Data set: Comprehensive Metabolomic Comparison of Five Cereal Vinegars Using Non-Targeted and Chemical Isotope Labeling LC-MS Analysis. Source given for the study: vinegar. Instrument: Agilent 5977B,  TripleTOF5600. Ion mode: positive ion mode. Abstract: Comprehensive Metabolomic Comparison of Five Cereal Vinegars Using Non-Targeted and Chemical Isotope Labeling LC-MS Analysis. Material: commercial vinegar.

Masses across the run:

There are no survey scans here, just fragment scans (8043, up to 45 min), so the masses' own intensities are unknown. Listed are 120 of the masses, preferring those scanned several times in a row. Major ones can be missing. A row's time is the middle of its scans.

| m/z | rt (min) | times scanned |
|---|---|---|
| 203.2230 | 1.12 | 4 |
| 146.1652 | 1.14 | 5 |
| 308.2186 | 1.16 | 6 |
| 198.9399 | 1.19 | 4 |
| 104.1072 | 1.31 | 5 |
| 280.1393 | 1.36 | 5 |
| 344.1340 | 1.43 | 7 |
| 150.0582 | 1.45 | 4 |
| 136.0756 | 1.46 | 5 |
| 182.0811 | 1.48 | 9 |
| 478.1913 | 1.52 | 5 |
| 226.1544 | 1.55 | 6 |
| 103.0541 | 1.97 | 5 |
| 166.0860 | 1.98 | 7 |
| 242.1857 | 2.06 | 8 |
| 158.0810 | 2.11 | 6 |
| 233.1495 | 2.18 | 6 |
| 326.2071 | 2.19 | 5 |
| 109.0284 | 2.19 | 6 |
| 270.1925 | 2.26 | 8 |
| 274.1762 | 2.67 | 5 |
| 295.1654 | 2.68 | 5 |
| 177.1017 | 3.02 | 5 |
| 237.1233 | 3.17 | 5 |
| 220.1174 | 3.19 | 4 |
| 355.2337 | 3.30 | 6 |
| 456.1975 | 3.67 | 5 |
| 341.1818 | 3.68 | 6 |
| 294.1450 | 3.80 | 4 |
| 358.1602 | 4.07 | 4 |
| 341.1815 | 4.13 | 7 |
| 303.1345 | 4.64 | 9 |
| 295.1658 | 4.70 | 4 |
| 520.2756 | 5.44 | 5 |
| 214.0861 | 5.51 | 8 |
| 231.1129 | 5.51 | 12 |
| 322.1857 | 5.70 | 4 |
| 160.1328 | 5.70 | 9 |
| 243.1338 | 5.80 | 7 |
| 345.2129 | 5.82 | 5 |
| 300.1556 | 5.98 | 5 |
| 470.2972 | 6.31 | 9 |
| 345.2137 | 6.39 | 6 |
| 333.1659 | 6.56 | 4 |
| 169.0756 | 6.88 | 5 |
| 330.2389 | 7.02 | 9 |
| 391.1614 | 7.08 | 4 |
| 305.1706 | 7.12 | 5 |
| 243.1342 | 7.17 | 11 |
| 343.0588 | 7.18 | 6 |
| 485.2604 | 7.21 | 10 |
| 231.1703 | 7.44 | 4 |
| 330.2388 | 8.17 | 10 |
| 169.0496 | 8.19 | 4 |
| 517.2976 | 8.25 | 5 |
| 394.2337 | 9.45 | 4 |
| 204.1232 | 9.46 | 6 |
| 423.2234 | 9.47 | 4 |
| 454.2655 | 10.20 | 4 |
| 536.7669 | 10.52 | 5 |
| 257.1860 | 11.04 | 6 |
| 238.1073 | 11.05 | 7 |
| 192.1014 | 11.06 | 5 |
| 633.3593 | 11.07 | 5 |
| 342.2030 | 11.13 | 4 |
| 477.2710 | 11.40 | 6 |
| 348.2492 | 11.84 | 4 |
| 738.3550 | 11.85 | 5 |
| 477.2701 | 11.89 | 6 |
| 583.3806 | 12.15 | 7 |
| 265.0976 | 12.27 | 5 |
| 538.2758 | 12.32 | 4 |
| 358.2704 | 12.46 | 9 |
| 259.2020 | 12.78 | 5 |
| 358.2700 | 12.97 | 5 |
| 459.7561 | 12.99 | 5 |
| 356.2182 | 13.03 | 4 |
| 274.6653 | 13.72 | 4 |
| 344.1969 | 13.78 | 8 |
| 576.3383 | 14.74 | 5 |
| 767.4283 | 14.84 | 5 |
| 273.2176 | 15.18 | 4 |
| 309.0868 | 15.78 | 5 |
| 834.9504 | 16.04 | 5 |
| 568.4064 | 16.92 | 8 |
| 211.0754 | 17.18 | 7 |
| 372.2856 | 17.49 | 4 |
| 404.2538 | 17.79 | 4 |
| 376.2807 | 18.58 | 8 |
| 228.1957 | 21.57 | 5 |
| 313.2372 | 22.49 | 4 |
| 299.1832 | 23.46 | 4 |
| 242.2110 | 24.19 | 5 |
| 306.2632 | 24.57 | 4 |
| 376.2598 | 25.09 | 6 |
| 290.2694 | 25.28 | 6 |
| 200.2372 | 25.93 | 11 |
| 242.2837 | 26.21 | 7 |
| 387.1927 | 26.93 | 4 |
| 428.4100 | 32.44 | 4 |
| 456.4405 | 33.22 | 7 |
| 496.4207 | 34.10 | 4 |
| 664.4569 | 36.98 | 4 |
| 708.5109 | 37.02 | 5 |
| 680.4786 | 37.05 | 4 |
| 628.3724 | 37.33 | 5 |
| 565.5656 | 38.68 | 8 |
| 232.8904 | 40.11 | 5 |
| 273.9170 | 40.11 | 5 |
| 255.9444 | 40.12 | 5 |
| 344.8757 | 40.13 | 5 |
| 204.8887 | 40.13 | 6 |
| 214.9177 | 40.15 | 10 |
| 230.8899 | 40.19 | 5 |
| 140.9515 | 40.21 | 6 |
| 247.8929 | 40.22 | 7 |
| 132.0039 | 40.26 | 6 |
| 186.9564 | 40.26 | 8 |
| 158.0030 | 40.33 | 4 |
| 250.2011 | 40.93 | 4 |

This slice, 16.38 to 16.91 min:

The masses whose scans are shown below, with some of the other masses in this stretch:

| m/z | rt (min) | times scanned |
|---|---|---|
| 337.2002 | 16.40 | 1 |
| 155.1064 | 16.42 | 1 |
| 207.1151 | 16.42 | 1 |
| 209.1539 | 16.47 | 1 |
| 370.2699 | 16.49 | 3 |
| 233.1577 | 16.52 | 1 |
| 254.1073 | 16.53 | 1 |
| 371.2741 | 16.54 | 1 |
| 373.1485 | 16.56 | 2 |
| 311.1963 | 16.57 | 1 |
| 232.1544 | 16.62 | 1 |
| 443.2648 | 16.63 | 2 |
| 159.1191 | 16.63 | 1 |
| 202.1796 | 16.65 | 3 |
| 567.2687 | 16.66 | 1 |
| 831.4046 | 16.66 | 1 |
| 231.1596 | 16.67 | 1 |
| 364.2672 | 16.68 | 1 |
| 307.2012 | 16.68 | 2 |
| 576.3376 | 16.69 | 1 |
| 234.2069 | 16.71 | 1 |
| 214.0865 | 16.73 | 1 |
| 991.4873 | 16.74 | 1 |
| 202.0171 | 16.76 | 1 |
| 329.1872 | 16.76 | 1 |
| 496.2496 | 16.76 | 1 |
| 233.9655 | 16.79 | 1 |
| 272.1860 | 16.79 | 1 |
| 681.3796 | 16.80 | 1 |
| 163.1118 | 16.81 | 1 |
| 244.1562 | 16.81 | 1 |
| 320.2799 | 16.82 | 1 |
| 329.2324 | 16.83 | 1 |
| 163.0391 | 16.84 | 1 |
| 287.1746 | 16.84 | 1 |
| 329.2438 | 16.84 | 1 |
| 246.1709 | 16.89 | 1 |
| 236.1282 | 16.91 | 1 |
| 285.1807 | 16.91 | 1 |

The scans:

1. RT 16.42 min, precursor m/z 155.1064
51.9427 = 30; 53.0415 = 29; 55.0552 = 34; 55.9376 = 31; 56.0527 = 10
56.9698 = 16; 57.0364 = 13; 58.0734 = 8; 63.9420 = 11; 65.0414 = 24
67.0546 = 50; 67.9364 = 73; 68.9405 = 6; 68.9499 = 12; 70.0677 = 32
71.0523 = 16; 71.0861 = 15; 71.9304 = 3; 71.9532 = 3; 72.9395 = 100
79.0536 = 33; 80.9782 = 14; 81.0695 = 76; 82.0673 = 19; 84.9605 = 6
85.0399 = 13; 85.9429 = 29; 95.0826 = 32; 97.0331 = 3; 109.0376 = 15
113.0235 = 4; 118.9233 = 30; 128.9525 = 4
C9H15O2+; most likely C9H14O2 as [M+H]+. No structure assigned. Much of the strong signal is not assigned to this ion.

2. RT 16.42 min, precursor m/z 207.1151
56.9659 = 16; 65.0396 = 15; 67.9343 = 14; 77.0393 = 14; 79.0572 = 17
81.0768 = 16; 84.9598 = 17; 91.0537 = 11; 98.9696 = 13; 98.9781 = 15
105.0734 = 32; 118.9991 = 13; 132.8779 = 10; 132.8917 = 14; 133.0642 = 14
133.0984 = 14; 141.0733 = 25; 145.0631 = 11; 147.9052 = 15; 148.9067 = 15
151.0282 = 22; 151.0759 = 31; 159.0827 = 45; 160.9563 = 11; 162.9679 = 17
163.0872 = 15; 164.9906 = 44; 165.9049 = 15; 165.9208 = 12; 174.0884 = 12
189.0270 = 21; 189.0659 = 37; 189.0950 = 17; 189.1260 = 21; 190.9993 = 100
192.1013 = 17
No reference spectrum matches. No confident formula. Small ions: 91.0537 C7H7+, 77.0393 C6H5+.

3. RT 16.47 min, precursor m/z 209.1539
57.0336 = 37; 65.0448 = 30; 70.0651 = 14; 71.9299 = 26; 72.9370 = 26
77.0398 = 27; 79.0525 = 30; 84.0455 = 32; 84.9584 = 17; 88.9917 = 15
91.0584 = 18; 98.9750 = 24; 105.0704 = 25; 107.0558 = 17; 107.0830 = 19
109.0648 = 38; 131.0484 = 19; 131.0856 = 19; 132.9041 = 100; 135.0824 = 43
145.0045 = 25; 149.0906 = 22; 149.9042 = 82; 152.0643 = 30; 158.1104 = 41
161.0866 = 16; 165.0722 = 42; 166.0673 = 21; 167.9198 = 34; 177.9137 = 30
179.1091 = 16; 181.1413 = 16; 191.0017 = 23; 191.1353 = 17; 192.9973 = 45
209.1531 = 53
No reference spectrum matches. No confident formula. Small ions: 105.0704 C8H9+, 57.0336 C3H5O+.

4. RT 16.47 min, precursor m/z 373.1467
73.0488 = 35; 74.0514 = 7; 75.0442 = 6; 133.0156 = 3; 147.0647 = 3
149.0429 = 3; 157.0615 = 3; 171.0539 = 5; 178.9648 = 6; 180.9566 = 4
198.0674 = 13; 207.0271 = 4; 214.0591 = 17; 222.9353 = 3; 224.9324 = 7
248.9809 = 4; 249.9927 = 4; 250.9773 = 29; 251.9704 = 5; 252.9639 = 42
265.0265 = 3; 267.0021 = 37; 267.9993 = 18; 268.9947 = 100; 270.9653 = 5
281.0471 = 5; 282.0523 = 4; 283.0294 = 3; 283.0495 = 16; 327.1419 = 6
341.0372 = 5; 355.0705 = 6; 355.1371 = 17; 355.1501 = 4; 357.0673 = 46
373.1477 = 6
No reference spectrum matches. No confident formula. Mass differences fit H2O to 355.1371. Small ions: 75.0442 C3H7O2+.

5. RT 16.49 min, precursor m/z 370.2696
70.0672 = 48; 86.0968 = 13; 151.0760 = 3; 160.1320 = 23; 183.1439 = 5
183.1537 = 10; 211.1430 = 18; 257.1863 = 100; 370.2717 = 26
C19H36N3O4+; most likely C19H35N3O4 as [M+H]+. No structure assigned.
Peak assignments: m/z 86.0968 C5H12N+ | m/z 257.1863 C13H25N2O3+ | m/z 370.2717 C19H36N3O4+ (precursor)

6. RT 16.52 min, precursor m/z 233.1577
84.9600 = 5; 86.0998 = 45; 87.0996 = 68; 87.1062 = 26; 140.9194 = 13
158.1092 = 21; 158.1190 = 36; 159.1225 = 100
Tentative composition C11H22NO4+. What was isolated is the M+1 isotope of that ion.

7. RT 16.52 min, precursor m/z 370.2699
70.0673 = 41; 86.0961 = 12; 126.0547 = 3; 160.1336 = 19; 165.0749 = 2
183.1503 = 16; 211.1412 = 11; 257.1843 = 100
C19H36N3O4+; most likely C19H35N3O4 as [M+H]+. No structure assigned.

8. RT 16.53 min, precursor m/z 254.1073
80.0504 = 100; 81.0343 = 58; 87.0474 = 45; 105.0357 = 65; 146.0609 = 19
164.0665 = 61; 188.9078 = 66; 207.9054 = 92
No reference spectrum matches. No confident formula. Small ions: 81.0343 C5H5O+, 80.0504 C5H6N+.

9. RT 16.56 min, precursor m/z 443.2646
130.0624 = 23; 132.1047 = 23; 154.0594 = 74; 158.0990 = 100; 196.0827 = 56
Composition C24H35N4O4+; not identified further. A better scan would help confirm this.

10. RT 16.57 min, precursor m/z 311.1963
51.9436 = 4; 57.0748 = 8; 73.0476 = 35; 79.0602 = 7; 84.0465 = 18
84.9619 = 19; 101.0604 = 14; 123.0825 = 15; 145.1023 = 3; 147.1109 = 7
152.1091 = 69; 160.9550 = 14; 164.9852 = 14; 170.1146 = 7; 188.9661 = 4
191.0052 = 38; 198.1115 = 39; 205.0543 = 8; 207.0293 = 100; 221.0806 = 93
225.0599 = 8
Tentative composition C16H27N2O4+. A better scan would help confirm this. Much of the strong signal is not assigned to this ion.

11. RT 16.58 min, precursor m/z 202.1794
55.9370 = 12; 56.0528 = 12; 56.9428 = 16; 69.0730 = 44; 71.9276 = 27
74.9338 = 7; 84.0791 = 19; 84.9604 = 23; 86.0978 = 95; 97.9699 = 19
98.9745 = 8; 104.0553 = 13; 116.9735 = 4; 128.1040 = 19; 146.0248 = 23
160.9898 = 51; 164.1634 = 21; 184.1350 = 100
Tentative composition C11H24NO2+. Much of the strong signal is not assigned to this ion.

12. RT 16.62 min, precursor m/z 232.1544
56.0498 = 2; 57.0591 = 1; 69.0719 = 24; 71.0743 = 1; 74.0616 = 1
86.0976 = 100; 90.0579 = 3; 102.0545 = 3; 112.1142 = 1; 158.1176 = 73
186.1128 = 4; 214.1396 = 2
Tentative composition C11H22NO4+. A better scan would help confirm this.

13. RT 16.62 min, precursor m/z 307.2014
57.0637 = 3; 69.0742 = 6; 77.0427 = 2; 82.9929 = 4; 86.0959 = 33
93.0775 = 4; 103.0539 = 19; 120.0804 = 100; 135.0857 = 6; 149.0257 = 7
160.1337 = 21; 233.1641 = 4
C17H27N2O3+; most likely C17H26N2O3 as [M+H]+. No structure assigned. Likely class: Carboxylic acids and derivatives.
Candidates for C17H26N2O3 [M+H]+, with the chance of each: CCOC(=O)C(CC(C)C)NC(=O)C(N)Cc1ccccc1 (in silico): 0.20 | none of these: 0.80
Peak assignments: m/z 86.0959 C5H12N+ | m/z 103.0539 C8H7+ | m/z 120.0804 C8H10N+ | m/z 160.1337 C8H18NO2+ | m/z 233.1641 C14H21N2O+ loss of C3H6O2

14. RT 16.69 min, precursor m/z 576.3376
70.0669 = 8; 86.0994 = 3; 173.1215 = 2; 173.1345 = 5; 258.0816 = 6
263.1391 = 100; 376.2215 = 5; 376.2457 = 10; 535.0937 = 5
C29H46N5O7+; most likely C29H45N5O7 as [M+H]+. No structure assigned. Likely class: Polypeptides.
Peak assignments: m/z 263.1391 C14H19N2O3+ | m/z 376.2457 C17H34N3O6+

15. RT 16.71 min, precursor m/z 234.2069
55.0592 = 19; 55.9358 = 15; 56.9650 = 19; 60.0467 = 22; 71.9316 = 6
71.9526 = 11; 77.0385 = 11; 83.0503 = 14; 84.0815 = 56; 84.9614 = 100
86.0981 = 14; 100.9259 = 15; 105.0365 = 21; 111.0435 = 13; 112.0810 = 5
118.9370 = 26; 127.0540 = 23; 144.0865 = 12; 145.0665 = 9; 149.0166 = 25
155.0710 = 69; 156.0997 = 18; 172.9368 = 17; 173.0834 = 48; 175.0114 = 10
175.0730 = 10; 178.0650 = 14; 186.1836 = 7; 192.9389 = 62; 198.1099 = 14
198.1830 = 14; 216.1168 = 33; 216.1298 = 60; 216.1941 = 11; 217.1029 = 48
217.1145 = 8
Tentative composition C12H28NO3+. This spectrum alone may not be enough to confirm it. Much of the strong signal is not assigned to this ion.

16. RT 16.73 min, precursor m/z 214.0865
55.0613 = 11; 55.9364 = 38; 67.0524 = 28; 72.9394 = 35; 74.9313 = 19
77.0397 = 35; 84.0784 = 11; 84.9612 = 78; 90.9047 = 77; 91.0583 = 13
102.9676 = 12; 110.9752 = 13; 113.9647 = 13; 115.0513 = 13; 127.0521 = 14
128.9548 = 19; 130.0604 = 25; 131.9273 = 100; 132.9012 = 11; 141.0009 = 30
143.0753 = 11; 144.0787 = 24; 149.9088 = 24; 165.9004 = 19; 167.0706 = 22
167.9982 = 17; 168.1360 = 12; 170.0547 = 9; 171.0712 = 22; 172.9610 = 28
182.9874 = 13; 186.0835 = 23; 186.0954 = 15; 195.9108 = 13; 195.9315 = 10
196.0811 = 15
Tentative composition C13H12NO2+. This spectrum alone may not be enough to confirm it. Much of the strong signal is not assigned to this ion.

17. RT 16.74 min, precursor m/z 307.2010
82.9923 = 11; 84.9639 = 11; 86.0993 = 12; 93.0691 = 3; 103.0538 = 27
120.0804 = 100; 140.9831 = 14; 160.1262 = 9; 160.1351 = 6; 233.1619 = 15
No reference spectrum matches. Tentative formulas, best first: C17H27N2O3+ 0.36. Small ions: 120.0804 C8H10N+, 103.0538 C8H7+.

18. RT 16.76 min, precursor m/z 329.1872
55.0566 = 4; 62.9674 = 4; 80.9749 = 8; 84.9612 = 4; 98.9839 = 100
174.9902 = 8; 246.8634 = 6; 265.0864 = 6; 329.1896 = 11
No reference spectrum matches. Tentative formulas, best first: C17H30O4P+ 0.10.

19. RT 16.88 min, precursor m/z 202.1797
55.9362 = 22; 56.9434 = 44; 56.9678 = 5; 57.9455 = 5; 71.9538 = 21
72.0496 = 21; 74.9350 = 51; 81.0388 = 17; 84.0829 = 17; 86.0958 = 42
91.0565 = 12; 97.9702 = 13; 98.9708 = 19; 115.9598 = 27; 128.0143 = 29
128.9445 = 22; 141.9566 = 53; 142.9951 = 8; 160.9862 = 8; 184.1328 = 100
Tentative composition C11H24NO2+. Much of the strong signal is not assigned to this ion.

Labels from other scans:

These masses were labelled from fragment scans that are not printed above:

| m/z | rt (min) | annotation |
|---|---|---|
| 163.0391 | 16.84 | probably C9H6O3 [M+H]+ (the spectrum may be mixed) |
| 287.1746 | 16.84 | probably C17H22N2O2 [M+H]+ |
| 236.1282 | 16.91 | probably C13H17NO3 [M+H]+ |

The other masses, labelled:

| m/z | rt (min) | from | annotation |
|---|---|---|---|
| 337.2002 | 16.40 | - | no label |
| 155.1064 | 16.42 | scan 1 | probably C9H14O2 [M+H]+ (the spectrum may be mixed) |
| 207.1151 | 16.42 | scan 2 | no label |
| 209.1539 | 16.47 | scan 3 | no label |
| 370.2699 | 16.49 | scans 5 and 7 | probably C19H35N3O4 [M+H]+ |
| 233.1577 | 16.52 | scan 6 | perhaps an isotope peak of C11H22NO4+ |
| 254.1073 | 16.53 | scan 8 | no label |
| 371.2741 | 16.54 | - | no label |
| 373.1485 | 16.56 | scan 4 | no label |
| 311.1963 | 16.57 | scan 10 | tentatively C16H27N2O4+ (the spectrum may be mixed) |
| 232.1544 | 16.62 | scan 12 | tentatively C11H22NO4+ |
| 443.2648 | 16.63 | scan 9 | probably C24H35N4O4+ |
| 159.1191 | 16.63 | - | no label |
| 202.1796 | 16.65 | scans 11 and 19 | tentatively C11H24NO2+ (the spectrum may be mixed) |
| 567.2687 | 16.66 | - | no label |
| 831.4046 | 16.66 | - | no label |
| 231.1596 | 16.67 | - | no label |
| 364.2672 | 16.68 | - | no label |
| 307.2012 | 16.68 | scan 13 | probably C17H26N2O3 [M+H]+ |
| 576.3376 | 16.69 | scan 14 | probably C29H45N5O7 [M+H]+ |
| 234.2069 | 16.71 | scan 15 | tentatively C12H28NO3+ (the spectrum may be mixed) |
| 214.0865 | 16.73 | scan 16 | tentatively C13H12NO2+ (the spectrum may be mixed) |
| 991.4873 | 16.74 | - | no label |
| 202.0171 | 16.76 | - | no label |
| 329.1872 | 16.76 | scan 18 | no label |
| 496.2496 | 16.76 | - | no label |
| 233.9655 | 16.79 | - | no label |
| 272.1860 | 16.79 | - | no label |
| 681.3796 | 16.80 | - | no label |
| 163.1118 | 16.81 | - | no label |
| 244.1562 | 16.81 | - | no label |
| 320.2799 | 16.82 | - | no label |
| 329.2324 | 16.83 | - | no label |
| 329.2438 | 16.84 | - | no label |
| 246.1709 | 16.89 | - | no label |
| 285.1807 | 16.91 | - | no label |